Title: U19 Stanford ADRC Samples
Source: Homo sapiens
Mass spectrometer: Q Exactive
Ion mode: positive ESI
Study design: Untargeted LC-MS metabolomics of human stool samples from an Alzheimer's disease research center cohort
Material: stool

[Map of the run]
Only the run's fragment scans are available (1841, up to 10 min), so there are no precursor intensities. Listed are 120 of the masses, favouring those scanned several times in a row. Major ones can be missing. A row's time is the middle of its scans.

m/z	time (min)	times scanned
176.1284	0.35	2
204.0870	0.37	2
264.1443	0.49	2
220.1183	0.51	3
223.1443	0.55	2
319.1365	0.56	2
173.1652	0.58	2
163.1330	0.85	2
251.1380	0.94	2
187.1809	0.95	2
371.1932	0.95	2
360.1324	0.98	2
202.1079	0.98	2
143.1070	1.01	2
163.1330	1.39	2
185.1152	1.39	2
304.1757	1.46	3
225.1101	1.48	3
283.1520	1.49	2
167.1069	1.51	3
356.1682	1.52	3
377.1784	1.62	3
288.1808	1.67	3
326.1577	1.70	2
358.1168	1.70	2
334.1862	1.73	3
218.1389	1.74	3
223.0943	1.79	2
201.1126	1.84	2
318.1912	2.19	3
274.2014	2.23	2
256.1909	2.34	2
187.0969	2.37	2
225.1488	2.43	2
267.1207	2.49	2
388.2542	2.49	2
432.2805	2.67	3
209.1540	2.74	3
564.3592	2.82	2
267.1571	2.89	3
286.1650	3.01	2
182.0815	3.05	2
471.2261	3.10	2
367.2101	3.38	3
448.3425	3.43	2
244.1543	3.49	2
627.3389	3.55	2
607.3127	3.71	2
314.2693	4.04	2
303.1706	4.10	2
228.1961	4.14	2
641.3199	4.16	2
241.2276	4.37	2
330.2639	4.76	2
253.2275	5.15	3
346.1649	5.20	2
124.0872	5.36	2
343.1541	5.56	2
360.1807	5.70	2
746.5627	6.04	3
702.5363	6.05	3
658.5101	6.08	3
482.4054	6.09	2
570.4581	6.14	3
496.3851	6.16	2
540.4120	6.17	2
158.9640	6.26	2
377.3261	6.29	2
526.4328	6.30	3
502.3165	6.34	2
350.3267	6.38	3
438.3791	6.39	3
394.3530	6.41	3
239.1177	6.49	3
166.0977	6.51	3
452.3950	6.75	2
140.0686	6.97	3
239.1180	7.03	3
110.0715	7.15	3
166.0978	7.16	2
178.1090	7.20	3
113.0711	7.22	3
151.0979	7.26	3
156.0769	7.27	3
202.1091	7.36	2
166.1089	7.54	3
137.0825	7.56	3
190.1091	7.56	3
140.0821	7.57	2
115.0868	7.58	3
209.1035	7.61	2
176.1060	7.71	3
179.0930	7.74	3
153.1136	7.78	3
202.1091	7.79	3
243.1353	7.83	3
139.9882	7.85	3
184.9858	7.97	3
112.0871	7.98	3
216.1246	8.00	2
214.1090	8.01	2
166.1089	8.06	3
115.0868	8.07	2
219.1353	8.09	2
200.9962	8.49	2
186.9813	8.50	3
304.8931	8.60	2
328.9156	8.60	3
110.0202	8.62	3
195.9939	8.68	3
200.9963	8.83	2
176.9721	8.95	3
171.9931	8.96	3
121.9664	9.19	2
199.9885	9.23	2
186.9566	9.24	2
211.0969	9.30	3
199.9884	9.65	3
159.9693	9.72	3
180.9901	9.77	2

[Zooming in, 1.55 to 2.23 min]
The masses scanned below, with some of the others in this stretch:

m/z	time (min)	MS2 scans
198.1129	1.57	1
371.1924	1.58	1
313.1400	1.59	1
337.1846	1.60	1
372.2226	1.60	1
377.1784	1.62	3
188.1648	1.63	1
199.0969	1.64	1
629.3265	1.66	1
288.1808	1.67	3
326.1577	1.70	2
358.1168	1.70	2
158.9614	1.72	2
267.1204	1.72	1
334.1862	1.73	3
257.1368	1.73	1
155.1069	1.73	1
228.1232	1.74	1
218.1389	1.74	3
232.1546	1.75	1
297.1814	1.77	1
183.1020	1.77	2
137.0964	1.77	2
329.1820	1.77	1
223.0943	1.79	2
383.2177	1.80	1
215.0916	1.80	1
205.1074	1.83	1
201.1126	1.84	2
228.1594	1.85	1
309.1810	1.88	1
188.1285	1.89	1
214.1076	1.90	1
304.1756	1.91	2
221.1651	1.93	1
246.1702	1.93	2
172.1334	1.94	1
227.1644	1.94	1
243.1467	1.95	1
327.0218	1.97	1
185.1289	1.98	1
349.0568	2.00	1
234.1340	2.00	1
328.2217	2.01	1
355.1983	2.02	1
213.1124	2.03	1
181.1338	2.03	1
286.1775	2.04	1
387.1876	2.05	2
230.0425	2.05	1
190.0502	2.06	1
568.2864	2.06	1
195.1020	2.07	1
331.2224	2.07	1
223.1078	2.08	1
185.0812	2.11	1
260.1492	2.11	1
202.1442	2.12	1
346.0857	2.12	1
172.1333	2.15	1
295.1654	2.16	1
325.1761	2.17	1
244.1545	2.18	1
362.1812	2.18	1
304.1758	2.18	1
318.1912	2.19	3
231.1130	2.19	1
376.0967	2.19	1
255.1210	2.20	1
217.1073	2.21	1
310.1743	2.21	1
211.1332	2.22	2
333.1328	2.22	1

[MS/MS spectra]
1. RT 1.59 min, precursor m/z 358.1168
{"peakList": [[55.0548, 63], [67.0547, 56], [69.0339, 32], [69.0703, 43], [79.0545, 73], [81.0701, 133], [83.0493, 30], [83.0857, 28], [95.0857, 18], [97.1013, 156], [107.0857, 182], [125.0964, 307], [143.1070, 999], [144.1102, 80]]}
Candidate ion formulas, none certain: C12H24NO9S+ 0.63. Under C12H24NO9S+: assigned ions: 143.1070 C8H15O2+, 125.0964 C8H13O+, 107.0857 C8H11+, 97.1013 C7H13+, 81.0701 C6H9+, 79.0545 C6H7+, 69.0703 C5H9+, 67.0547 C5H7+, 55.0548 C4H7+.

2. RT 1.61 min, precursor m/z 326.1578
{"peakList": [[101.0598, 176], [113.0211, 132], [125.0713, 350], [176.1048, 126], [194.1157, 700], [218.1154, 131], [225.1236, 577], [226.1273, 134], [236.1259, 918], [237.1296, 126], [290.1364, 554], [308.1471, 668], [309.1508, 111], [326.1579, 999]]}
Best ion formula, uncertain: C14H25NNaO6+.
Candidates for C14H25NO6 [M+Na]+, with the chance of each:
CC(C)CC1CC(=O)N(CC2(O)OCC(O)C(O)C2O)C1, p=0.16
CC(C)CC1CCN(CC2(O)OCC(O)C(O)C2O)C1=O, p=0.04
not listed, p=0.80
Peak assignments:
m/z 326.1579 C14H25NNaO6+ (precursor)
m/z 308.1471 C14H23NNaO5+ (H2O lost)
m/z 236.1259 C11H19NNaO3+ (C3H6O3 lost)
m/z 218.1154 C11H17NNaO2+ (C3H8O4 lost)
m/z 194.1157 C9H17NNaO2+ (C5H8O4 lost)
m/z 176.1048 C9H15NNaO+ (C5H10O5 lost)
m/z 113.0211 C3H6NaO3+
m/z 101.0598 C5H9O2+

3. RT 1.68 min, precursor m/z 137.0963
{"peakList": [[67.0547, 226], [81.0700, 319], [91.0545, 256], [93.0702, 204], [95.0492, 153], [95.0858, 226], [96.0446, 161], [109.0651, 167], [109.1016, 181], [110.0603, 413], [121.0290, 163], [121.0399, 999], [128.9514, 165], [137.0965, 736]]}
Best ion formula, uncertain: C9H13O+.

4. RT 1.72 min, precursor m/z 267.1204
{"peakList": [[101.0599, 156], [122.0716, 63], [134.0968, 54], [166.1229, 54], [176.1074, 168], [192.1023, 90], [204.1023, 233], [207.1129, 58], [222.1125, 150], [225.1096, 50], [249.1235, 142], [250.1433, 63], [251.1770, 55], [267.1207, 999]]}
Losses from the precursor: C2H2O to 225.1096. Fragments with one fitting formula: 134.0968 C9H12N+, 122.0716 C6H8N3+, 101.0599 C5H9O2+.

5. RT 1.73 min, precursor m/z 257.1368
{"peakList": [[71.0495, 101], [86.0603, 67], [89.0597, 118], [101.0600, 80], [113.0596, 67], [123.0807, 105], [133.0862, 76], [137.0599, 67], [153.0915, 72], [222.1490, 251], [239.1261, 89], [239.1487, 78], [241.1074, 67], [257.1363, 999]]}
Best ion formula, uncertain: C11H22NaO5+. This scan alone may not settle the call.
Peak assignments:
m/z 257.1363 C11H22NaO5+ (precursor)
m/z 239.1261 C11H20NaO4+ (H2O lost)
m/z 153.0915 C9H13O2+
m/z 137.0599 C8H9O2+
m/z 133.0862 C6H13O3+ (C5H9NaO2 lost)
m/z 123.0807 C8H11O+
m/z 113.0596 C6H9O2+
m/z 101.0600 C5H9O2+ (C6H13NaO3 lost)
m/z 89.0597 C4H9O2+ (C7H13NaO3 lost)
m/z 71.0495 C4H7O+ (C7H15NaO4 lost)

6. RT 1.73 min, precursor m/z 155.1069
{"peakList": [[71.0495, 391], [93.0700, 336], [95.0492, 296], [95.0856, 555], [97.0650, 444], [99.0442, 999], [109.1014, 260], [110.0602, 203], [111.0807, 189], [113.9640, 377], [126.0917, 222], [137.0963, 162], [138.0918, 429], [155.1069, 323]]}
Likely formula C9H14O2 ([M+H]+, ion C9H15O2+).
Peak assignments:
m/z 155.1069 C9H15O2+ (precursor)
m/z 137.0963 C9H13O+ (H2O lost)
m/z 111.0807 C7H11O+ (C2H4O lost)
m/z 109.1014 C8H13+ (CH2O2 lost)
m/z 99.0442 C5H7O2+ (C4H8 lost)
m/z 97.0650 C6H9O+ (C3H6O lost)
m/z 95.0856 C7H11+ (C2H4O2 lost)
m/z 95.0492 C6H7O+ (C3H8O lost)
m/z 93.0700 C7H9+ (C2H6O2 lost)
m/z 71.0495 C4H7O+ (C5H8O lost)

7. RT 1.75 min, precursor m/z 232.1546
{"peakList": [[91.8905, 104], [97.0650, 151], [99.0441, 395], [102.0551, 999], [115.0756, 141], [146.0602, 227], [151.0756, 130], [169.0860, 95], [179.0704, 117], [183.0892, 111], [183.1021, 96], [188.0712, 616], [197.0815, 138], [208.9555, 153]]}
Best ion formula, uncertain: C11H22NO4+.
Peak assignments:
m/z 183.1021 C10H15O3+
m/z 169.0860 C9H13O3+
m/z 151.0756 C9H11O2+
m/z 115.0756 C6H11O2+ (C5H11NO2 lost)
m/z 99.0441 C5H7O2+ (C6H15NO2 lost)
m/z 97.0650 C6H9O+ (C5H13NO3 lost)

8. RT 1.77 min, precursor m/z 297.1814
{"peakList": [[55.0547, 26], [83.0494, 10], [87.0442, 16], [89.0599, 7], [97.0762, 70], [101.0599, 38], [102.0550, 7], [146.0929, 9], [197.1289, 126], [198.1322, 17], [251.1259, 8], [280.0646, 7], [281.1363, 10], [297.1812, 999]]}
Best ion formula, uncertain: C15H25N2O4+.
Peak assignments:
m/z 297.1812 C15H25N2O4+ (precursor)
m/z 197.1289 C10H17N2O2+ (C5H8O2 lost)
m/z 102.0550 C4H8NO2+ (C11H17NO2 lost)
m/z 101.0599 C5H9O2+ (C10H16N2O2 lost)
m/z 97.0762 C5H9N2+
m/z 87.0442 C4H7O2+
m/z 83.0494 C5H7O+
m/z 55.0547 C4H7+

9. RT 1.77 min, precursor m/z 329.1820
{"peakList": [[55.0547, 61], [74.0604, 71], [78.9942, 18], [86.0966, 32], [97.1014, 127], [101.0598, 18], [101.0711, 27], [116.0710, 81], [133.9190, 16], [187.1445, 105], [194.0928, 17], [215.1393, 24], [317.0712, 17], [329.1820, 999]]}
Best ion formula, uncertain: C14H25N4O5+. This scan alone may not settle the call.
Candidates for C14H24N4O5 [M+H]+, with the chance of each:
CC(N)C(=O)NC(C)C(=O)NC(C)C(=O)N1CCCC1C(=O)O, p=0.22
Asn-Val-Pro, CC(C)C(NC(=O)C(N)CC(N)=O)C(=O)N1CCCC1C(=O)O, p=0.05
not listed, p=0.73
Peak assignments:
m/z 329.1820 C14H25N4O5+ (precursor)
m/z 215.1393 C10H19N2O3+ (C4H6N2O2 lost)
m/z 194.0928 C9H12N3O2+ (C5H13NO3 lost)
m/z 187.1445 C9H19N2O2+ (C5H6N2O3 lost)
m/z 116.0710 C5H10NO2+
m/z 101.0711 C4H9N2O+
m/z 101.0598 C5H9O2+
m/z 97.1014 C7H13+
m/z 86.0966 C5H12N+
m/z 74.0604 C3H8NO+
m/z 55.0547 C4H7+

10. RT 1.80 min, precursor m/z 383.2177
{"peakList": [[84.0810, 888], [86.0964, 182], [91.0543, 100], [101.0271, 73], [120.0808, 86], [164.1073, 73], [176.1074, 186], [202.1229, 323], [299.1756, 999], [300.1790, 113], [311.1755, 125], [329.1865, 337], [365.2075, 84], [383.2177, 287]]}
Ion C19H31N2O6+; neutral C19H30N2O6, RDBE 6; structure open.
Peak assignments:
m/z 383.2177 C19H31N2O6+ (precursor)
m/z 365.2075 C19H29N2O5+ (H2O lost)
m/z 329.1865 C19H25N2O3+ (3 H2O lost)
m/z 311.1755 C19H23N2O2+
m/z 299.1756 C18H23N2O2+
m/z 202.1229 C13H16NO+ (C6H15NO5 lost)
m/z 176.1074 C11H14NO+
m/z 164.1073 C10H14NO+
m/z 120.0808 C8H10N+
m/z 91.0543 C7H7+
m/z 86.0964 C5H12N+
m/z 84.0810 C5H10N+

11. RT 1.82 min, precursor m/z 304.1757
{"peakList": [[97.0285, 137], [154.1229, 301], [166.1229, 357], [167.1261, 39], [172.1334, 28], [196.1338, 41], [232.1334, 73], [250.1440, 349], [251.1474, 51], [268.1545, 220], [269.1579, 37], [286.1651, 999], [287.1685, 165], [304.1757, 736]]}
Likely formula C14H25NO6 ([M+H]+, ion C14H26NO6+).
Candidates for C14H25NO6 [M+H]+, with the chance of each:
O=C(O)CC1(CNCC2(O)OCC(O)C2O)CCCCC1 (in silico), p=0.14
CC(C)CC1CC(=O)N(CC2(O)OCC(O)C(O)C2O)C1, p=0.03
not listed, p=0.83
Peak assignments:
m/z 304.1757 C14H26NO6+ (precursor)
m/z 286.1651 C14H24NO5+ (H2O lost)
m/z 268.1545 C14H22NO4+ (2 H2O lost)
m/z 250.1440 C14H20NO3+ (3 H2O lost)
m/z 232.1334 C14H18NO2+
m/z 196.1338 C11H18NO2+ (C3H8O4 lost)
m/z 166.1229 C10H16NO+ (C4H10O5 lost)
m/z 154.1229 C9H16NO+ (C5H10O5 lost)
m/z 97.0285 C5H5O2+

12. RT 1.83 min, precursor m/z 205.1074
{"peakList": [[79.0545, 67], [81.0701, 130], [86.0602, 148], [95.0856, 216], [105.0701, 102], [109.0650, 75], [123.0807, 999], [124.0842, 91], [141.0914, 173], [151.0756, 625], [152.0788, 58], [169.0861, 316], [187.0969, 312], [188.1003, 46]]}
Likely formula C9H16O5 ([M+H]+, ion C9H17O5+).
Peak assignments:
m/z 187.0969 C9H15O4+ (H2O lost)
m/z 169.0861 C9H13O3+ (2 H2O lost)
m/z 151.0756 C9H11O2+ (3 H2O lost)
m/z 141.0914 C8H13O2+ (CH2O2 + H2O lost)
m/z 123.0807 C8H11O+
m/z 109.0650 C7H9O+
m/z 105.0701 C8H9+
m/z 95.0856 C7H11+ (C2H6O5 lost)
m/z 81.0701 C6H9+ (C3H8O5 lost)
m/z 79.0545 C6H7+

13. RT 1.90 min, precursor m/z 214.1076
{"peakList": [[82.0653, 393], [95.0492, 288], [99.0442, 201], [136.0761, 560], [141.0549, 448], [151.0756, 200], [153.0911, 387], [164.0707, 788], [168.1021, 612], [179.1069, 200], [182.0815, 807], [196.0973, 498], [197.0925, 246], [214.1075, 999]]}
Composition C10H16NO4+; not identified further.
Peak assignments:
m/z 214.1075 C10H16NO4+ (precursor)
m/z 196.0973 C10H14NO3+ (H2O lost)
m/z 182.0815 C9H12NO3+ (CH4O lost)
m/z 168.1021 C9H14NO2+ (CH2O2 lost)
m/z 164.0707 C9H10NO2+
m/z 153.0911 C9H13O2+ (CH3NO2 lost)
m/z 151.0756 C9H11O2+ (CH5NO2 lost)
m/z 141.0549 C7H9O3+ (C3H7NO lost)
m/z 136.0761 C8H10NO+ (C2H6O3 lost)
m/z 99.0442 C5H7O2+ (C5H9NO2 lost)
m/z 95.0492 C6H7O+ (C4H9NO3 lost)
m/z 82.0653 C5H8N+ (C5H8O4 lost)

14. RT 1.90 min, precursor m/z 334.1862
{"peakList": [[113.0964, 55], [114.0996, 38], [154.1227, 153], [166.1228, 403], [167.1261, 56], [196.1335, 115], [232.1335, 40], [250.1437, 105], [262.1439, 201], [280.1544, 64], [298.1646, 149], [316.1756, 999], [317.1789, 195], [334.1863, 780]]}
Likely formula C15H27NO7 ([M+H]+, ion C15H28NO7+).
Peak assignments:
m/z 334.1863 C15H28NO7+ (precursor)
m/z 316.1756 C15H26NO6+ (H2O lost)
m/z 298.1646 C15H24NO5+ (2 H2O lost)
m/z 280.1544 C15H22NO4+ (3 H2O lost)
m/z 262.1439 C15H20NO3+
m/z 250.1437 C14H20NO3+
m/z 196.1335 C11H18NO2+ (C4H10O5 lost)
m/z 166.1228 C10H16NO+ (C5H12O6 lost)
m/z 154.1227 C9H16NO+ (C6H12O6 lost)
m/z 113.0964 C7H13O+

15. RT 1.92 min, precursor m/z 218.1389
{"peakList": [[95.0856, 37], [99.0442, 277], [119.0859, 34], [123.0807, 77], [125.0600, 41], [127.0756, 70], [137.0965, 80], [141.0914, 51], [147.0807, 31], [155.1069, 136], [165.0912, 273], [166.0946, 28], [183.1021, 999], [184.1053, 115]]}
Likely formula C10H16O4 ([M+NH4]+, ion C10H20NO4+).
Candidates for C10H16O4 [M+NH4]+, with the chance of each:
6,9-dioxo-decanoic acid, CC(=O)CCC(=O)CCCCC(=O)O, p=0.18
not listed, p=0.82
Peak assignments:
m/z 183.1021 C10H15O3+ (H2O + NH3 lost)
m/z 165.0912 C10H13O2+ (2 H2O + NH3 lost)
m/z 155.1069 C9H15O2+ (CH5NO2 lost)
m/z 141.0914 C8H13O2+ (C2H7NO2 lost)
m/z 137.0965 C9H13O+
m/z 127.0756 C7H11O2+ (C3H9NO2 lost)
m/z 125.0600 C7H9O2+
m/z 123.0807 C8H11O+
m/z 99.0442 C5H7O2+ (C5H13NO2 lost)

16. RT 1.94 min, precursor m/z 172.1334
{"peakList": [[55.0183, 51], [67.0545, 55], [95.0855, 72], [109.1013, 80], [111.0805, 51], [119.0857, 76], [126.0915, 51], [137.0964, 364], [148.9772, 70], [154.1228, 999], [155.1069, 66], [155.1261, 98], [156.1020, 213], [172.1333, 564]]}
Composition C9H18NO2+; not identified further.
Candidates for C9H17NO2 [M+H]+, with the chance of each:
gabapentin, NCC1(CC(=O)O)CCCCC1, p=0.48
not listed, p=0.52
Peak assignments:
m/z 172.1333 C9H18NO2+ (precursor)
m/z 156.1020 C8H14NO2+ (CH4 lost)
m/z 155.1069 C9H15O2+ (NH3 lost)
m/z 154.1228 C9H16NO+ (H2O lost)
m/z 137.0964 C9H13O+ (H2O + NH3 lost)
m/z 126.0915 C7H12NO+ (C2H6O lost)
m/z 119.0857 C9H11+ (2 H2O + NH3 lost)
m/z 111.0805 C7H11O+ (C2H7NO lost)
m/z 109.1013 C8H13+ (CH5NO2 lost)
m/z 95.0855 C7H11+ (C2H7NO2 lost)
m/z 67.0545 C5H7+ (C4H11NO2 lost)
m/z 55.0183 C3H3O+ (C6H15NO lost)

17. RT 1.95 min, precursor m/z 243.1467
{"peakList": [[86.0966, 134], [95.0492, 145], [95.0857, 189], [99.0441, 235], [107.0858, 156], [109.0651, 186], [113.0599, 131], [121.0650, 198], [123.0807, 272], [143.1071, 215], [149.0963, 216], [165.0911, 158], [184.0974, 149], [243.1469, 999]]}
Likely formula C13H20N2O ([M+Na]+, ion C13H20N2NaO+). This ion alone may not settle the call.
Peak assignments:
m/z 243.1469 C13H20N2NaO+ (precursor)
m/z 184.0974 C10H13N2Na+•
m/z 149.0963 C10H13O+ (C3H7N2Na lost)
m/z 123.0807 C8H11O+ (C5H9N2Na lost)
m/z 121.0650 C8H9O+ (C5H11N2Na lost)
m/z 109.0651 C7H9O+ (C6H11N2Na lost)
m/z 107.0858 C8H11+ (C5H9N2NaO lost)
m/z 95.0857 C7H11+ (C6H9N2NaO lost)
m/z 95.0492 C6H7O+ (C7H13N2Na lost)
m/z 86.0966 C5H12N+ (C8H8NNaO lost)

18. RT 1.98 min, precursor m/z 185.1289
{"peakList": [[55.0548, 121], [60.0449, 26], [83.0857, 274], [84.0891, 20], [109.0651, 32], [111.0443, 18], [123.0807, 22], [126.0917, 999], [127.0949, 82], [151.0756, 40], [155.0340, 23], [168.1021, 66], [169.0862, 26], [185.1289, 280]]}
Composition C9H17N2O2+; not identified further.
Peak assignments:
m/z 185.1289 C9H17N2O2+ (precursor)
m/z 168.1021 C9H14NO2+ (NH3 lost)
m/z 126.0917 C7H12NO+ (C2H5NO lost)
m/z 83.0857 C6H11+ (C3H6N2O2 lost)
m/z 55.0548 C4H7+ (C5H10N2O2 lost)

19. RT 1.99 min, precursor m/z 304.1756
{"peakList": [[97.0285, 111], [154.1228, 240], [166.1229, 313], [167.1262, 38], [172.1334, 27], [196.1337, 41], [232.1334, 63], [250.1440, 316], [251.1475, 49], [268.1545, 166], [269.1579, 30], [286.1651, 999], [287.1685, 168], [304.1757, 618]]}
Likely formula C14H25NO6 ([M+H]+, ion C14H26NO6+).
Candidates for C14H25NO6 [M+H]+, with the chance of each:
O=C(O)CC1(CNCC2(O)OCC(O)C2O)CCCCC1 (in silico), p=0.14
CC(C)CC1CC(=O)N(CC2(O)OCC(O)C(O)C2O)C1, p=0.03
not listed, p=0.83
Peak assignments:
m/z 304.1757 C14H26NO6+ (precursor)
m/z 286.1651 C14H24NO5+ (H2O lost)
m/z 268.1545 C14H22NO4+ (2 H2O lost)
m/z 250.1440 C14H20NO3+ (3 H2O lost)
m/z 232.1334 C14H18NO2+
m/z 196.1337 C11H18NO2+ (C3H8O4 lost)
m/z 166.1229 C10H16NO+ (C4H10O5 lost)
m/z 154.1228 C9H16NO+ (C5H10O5 lost)
m/z 97.0285 C5H5O2+

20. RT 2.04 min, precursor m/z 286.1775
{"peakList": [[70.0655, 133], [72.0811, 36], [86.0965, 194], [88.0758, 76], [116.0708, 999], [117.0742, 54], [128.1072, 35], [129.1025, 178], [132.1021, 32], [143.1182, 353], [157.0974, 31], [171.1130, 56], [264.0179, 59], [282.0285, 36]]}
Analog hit: Leucylproline | CC(C)CC(N)C(=O)N1CCCC1C(=O)O | [M+H]+ | delta +57.0215 | +C2H3NO. So [M+H]+ of C13H23N3O4. The scaffold is a hypothesis.
Peak assignments:
m/z 143.1182 C7H15N2O+ (C6H9NO3 lost)
m/z 132.1021 C6H14NO2+ (C7H10N2O2 lost)
m/z 129.1025 C6H13N2O+ (C7H11NO3 lost)
m/z 116.0708 C5H10NO2+ (C8H14N2O2 lost)
m/z 86.0965 C5H12N+
m/z 72.0811 C4H10N+
m/z 70.0655 C4H8N+

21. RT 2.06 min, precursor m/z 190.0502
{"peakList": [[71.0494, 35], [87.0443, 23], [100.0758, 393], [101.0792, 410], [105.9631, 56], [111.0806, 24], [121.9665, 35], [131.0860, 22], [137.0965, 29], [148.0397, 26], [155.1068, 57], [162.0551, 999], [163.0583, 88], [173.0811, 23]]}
Likely formula C10H7NO3 ([M+H]+, ion C10H8NO3+).
Candidates for C10H7NO3 [M+H]+, with the chance of each:
Kynurenic acid, O=C(O)c1cc(=O)c2ccccc2[nH]1, p=0.07
8-hydroxy-2-quinolinecarboxylic acid, O=C(O)c1ccc2cccc(O)c2n1, p=0.06
(8-hydroxyquinolin-2-yl) formate, O=COc1ccc2cccc(O)c2n1, p=0.04
not listed, p=0.83
Peak assignments:
m/z 162.0551 C9H8NO2+ (CO lost)

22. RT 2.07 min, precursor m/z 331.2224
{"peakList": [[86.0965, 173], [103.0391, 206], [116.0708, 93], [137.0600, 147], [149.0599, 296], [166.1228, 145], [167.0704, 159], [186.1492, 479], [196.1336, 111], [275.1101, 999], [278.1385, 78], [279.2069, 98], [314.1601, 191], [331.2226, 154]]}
Likely formula C16H30N2O5 ([M+H]+, ion C16H31N2O5+). This scan alone may not settle the call.
Peak assignments:
m/z 331.2226 C16H31N2O5+ (precursor)
m/z 196.1336 C11H18NO2+ (C5H13NO3 lost)
m/z 186.1492 C10H20NO2+ (C6H11NO3 lost)
m/z 167.0704 C9H11O3+
m/z 166.1228 C10H16NO+ (C6H15NO4 lost)
m/z 149.0599 C9H9O2+
m/z 137.0600 C8H9O2+
m/z 116.0708 C5H10NO2+
m/z 103.0391 C4H7O3+
m/z 86.0965 C5H12N+

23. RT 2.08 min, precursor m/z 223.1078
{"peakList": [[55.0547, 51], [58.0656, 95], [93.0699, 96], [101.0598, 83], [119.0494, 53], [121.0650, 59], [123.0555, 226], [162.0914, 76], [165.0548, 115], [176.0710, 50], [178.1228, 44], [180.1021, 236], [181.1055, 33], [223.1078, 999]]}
Tentatively 5-(3-carbamoylpyridin-1-ium-1-yl)pentanoic acid, NC(=O)c1ccc[n+](CCCCC(=O)O)c1 or a related isomer (C11H15N2O3, [M]+).
Candidates for C11H15N2O3 [M]+, with the chance of each:
5-(3-carbamoylpyridin-1-ium-1-yl)pentanoic acid, NC(=O)c1ccc[n+](CCCCC(=O)O)c1, p=0.36
5-(4-carbamoylpyridin-1-ium-1-yl)pentanoic acid, NC(=O)c1cc[n+](CCCCC(=O)O)cc1, p=0.08
not listed, p=0.56
Peak assignments:
m/z 223.1078 C11H15N2O3+ (precursor)
m/z 180.1021 C10H14NO2+ (HNCO lost)
m/z 176.0710 C10H10NO2+ (CH5NO lost)
m/z 165.0548 C9H9O3+ (C2H6N2 lost)
m/z 162.0914 C10H12NO+ (CH3NO2 lost)
m/z 123.0555 C6H7N2O+ (C5H8O2 lost)
m/z 121.0650 C8H9O+ (C3H6N2O2 lost)
m/z 119.0494 C8H7O+ (C3H8N2O2 lost)
m/z 101.0598 C5H9O2+ (C6H6N2O lost)
m/z 93.0699 C7H9+ (C4H6N2O3 lost)
m/z 58.0656 C3H8N+ (C8H7NO3 lost)
m/z 55.0547 C4H7+ (C7H8N2O3 lost)

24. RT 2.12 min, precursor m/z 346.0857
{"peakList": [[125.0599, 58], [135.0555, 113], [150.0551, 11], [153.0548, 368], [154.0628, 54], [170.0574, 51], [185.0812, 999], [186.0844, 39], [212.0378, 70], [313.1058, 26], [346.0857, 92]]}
Likely formula C16H15N3O4S ([M+H]+, ion C16H16N3O4S+).

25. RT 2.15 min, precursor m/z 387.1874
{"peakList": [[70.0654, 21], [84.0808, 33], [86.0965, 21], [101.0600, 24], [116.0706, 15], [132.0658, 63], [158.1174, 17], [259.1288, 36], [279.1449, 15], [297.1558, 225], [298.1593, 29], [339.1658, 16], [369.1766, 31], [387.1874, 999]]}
Best ion formula, uncertain: C16H27N4O7+.
Peak assignments:
m/z 387.1874 C16H27N4O7+ (precursor)
m/z 369.1766 C16H25N4O6+ (H2O lost)
m/z 339.1658 C15H23N4O5+ (CH4O2 lost)
m/z 297.1558 C13H21N4O4+ (C3H6O3 lost)
m/z 259.1288 C11H19N2O5+ (C5H8N2O2 lost)
m/z 158.1174 C8H16NO2+
m/z 132.0658 C5H10NO3+
m/z 116.0706 C5H10NO2+
m/z 101.0600 C5H9O2+
m/z 86.0965 C5H12N+
m/z 84.0808 C5H10N+
m/z 70.0654 C4H8N+

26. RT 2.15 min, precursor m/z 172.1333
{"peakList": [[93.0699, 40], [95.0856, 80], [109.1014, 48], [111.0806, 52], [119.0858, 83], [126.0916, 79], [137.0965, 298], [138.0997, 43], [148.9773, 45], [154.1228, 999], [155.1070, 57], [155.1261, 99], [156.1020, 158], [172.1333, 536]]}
Composition C9H18NO2+; not identified further.
Candidates for C9H17NO2 [M+H]+, with the chance of each:
gabapentin, NCC1(CC(=O)O)CCCCC1, p=0.48
not listed, p=0.52
Peak assignments:
m/z 172.1333 C9H18NO2+ (precursor)
m/z 156.1020 C8H14NO2+ (CH4 lost)
m/z 155.1070 C9H15O2+ (NH3 lost)
m/z 154.1228 C9H16NO+ (H2O lost)
m/z 137.0965 C9H13O+ (H2O + NH3 lost)
m/z 126.0916 C7H12NO+ (C2H6O lost)
m/z 119.0858 C9H11+ (2 H2O + NH3 lost)
m/z 111.0806 C7H11O+ (C2H7NO lost)
m/z 109.1014 C8H13+ (CH5NO2 lost)
m/z 95.0856 C7H11+ (C2H7NO2 lost)
m/z 93.0699 C7H9+

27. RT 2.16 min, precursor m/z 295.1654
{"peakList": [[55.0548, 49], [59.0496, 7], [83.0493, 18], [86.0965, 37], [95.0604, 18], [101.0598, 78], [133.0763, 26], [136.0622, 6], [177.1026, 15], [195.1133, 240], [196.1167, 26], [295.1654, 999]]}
Composition C15H23N2O4+; not identified further.
Peak assignments:
m/z 295.1654 C15H23N2O4+ (precursor)
m/z 195.1133 C10H15N2O2+ (C5H8O2 lost)
m/z 177.1026 C10H13N2O+ (C5H10O3 lost)
m/z 133.0763 C8H9N2+ (C7H14O4 lost)
m/z 101.0598 C5H9O2+ (C10H14N2O2 lost)
m/z 95.0604 C5H7N2+
m/z 86.0965 C5H12N+
m/z 83.0493 C5H7O+
m/z 55.0548 C4H7+

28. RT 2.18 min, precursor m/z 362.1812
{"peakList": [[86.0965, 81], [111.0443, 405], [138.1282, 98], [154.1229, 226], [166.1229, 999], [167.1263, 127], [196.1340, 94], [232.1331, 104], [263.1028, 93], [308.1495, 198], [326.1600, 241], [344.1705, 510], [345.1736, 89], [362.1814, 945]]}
Best ion formula, uncertain: C16H28NO8+.
Peak assignments:
m/z 362.1814 C16H28NO8+ (precursor)
m/z 344.1705 C16H26NO7+ (H2O lost)
m/z 326.1600 C16H24NO6+ (2 H2O lost)
m/z 308.1495 C16H22NO5+ (3 H2O lost)
m/z 232.1331 C14H18NO2+
m/z 196.1340 C11H18NO2+ (C5H10O6 lost)
m/z 166.1229 C10H16NO+ (C6H12O7 lost)
m/z 154.1229 C9H16NO+
m/z 138.1282 C9H16N+
m/z 111.0443 C6H7O2+
m/z 86.0965 C5H12N+

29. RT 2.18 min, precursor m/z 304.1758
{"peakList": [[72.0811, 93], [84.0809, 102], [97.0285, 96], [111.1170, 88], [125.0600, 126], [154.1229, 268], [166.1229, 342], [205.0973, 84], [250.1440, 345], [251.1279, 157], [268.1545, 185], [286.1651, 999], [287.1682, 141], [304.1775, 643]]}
Likely formula C14H25NO6 ([M+H]+, ion C14H26NO6+).
Candidates for C14H25NO6 [M+H]+, with the chance of each:
O=C(O)CC1(CNCC2(O)OCC(O)C2O)CCCCC1 (in silico), p=0.14
CC(C)CC1CC(=O)N(CC2(O)OCC(O)C(O)C2O)C1, p=0.03
not listed, p=0.83
Peak assignments:
m/z 304.1775 C14H26NO6+ (precursor)
m/z 286.1651 C14H24NO5+ (H2O lost)
m/z 268.1545 C14H22NO4+ (2 H2O lost)
m/z 251.1279 C14H19O4+ (2 H2O + NH3 lost)
m/z 250.1440 C14H20NO3+ (3 H2O lost)
m/z 166.1229 C10H16NO+ (C4H10O5 lost)
m/z 154.1229 C9H16NO+ (C5H10O5 lost)
m/z 125.0600 C7H9O2+ (C7H17NO4 lost)
m/z 111.1170 C8H15+ (C6H11NO6 lost)
m/z 97.0285 C5H5O2+
m/z 84.0809 C5H10N+
m/z 72.0811 C4H10N+

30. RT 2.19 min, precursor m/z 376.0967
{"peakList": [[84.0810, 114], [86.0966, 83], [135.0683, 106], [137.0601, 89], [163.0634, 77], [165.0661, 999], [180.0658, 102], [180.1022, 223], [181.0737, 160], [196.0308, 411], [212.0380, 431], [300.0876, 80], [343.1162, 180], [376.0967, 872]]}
Likely formula C17H17N3O5S ([M+H]+, ion C17H18N3O5S+). Class: Benzimidazoles.
Peak assignments:
m/z 376.0967 C17H18N3O5S+ (precursor)
m/z 343.1162 C17H17N3O5+•
m/z 300.0876 C16H14NO5+ (CH4N2S lost)
m/z 212.0380 C9H10NO3S+ (C8H8N2O2 lost)
m/z 181.0737 C9H11NO3+•
m/z 180.1022 C10H14NO2+ (C7H4N2O3S lost)
m/z 180.0658 C9H10NO3+ (C8H8N2O2S lost)
m/z 165.0661 C8H9N2O2+
m/z 137.0601 C8H9O2+
m/z 135.0683 C8H9NO+•
m/z 86.0966 C5H12N+
m/z 84.0810 C5H10N+

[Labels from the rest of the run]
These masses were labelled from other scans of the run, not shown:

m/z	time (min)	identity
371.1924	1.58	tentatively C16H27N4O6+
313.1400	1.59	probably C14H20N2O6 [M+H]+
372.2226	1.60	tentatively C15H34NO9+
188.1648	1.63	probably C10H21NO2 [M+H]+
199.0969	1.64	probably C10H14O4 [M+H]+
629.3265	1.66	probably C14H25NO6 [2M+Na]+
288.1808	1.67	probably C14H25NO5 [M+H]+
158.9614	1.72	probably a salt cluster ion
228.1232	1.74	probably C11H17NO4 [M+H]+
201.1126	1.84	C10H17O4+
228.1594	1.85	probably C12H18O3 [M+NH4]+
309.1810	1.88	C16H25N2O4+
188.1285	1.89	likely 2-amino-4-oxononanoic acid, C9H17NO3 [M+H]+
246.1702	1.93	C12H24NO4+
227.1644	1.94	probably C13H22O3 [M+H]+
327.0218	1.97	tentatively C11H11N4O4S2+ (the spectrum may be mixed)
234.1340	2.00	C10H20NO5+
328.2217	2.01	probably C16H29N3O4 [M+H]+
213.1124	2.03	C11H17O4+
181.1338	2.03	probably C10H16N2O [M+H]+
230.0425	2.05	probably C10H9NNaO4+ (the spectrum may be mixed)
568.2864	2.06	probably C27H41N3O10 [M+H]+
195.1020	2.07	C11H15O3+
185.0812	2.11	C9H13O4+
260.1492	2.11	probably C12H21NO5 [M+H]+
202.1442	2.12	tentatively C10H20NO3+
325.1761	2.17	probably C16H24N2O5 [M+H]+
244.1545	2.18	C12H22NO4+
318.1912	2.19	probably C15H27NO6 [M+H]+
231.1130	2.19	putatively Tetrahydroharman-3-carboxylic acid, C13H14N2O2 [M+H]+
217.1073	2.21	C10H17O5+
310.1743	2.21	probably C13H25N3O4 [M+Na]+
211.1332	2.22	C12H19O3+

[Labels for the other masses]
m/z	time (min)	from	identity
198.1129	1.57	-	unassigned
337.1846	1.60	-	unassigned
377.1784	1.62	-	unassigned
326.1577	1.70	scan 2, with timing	probably [M+Na]+ of the molecule that gives 629.3265 (C14H25NO6)
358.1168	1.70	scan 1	unassigned
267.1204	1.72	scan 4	unassigned
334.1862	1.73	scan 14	probably C15H27NO7 [M+H]+
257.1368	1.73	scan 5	tentatively C11H22NaO5+
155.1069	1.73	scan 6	probably C9H14O2 [M+H]+
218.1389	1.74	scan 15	probably C10H16O4 [M+NH4]+
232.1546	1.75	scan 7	tentatively C11H22NO4+
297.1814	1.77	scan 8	tentatively C15H25N2O4+
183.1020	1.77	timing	probably [M+H-H2O]+ of the molecule that gives 218.1389 (C10H16O4)
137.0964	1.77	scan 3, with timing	probably [M+H-H2O]+ of the molecule that gives 155.1069 (C9H14O2)
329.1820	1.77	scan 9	tentatively C14H25N4O5+
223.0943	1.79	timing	probably [M+Na]+ of the molecule that gives 218.1389 (C10H16O4)
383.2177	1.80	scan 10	C19H31N2O6+
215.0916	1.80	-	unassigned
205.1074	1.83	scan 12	probably C9H16O5 [M+H]+
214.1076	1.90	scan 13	C10H16NO4+
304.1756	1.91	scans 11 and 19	probably C14H25NO6 [M+H]+
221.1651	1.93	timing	probably [M+H]+ of the molecule that gives 243.1467 (C13H20N2O)
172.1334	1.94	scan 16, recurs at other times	C9H18NO2+ (perhaps background, or a peak's tail)
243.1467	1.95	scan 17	probably C13H20N2O [M+Na]+
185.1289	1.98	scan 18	C9H17N2O2+
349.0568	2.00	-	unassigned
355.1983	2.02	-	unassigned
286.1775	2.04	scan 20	probably C13H23N3O4 [M+H]+
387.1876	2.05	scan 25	tentatively C16H27N4O7+
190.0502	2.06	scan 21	probably C10H7NO3 [M+H]+
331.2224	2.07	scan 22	probably C16H30N2O5 [M+H]+
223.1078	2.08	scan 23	tentatively 5-(3-carbamoylpyridin-1-ium-1-yl)pentanoic acid or an isomer, C11H15N2O3 [M]+
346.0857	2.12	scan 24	probably C16H15N3O4S [M+H]+
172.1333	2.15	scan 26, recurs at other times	C9H18NO2+ (perhaps background, or a peak's tail)
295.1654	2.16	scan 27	C15H23N2O4+
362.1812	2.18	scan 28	tentatively C16H28NO8+
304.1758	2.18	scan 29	probably C14H25NO6 [M+H]+
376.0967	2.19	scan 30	probably C17H17N3O5S [M+H]+
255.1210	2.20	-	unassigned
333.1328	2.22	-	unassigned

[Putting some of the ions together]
- At 1.66 min, 2 masses probably come from one molecule, C14H25NO6: 629.3265 [2M+Na]+ and 326.1577 [M+Na]+.
- At 1.73 min, 2 masses probably come from one molecule, C9H14O2: 155.1069 [M+H]+ and 137.0964 [M+H-H2O]+.
- At 1.74 min, 3 masses probably come from one molecule, C10H16O4: 218.1389 [M+NH4]+, 223.0943 [M+Na]+ and 183.1020 [M+H-H2O]+.
- At 1.95 min, 2 masses probably come from one molecule, C13H20N2O: 243.1467 [M+Na]+ and 221.1651 [M+H]+.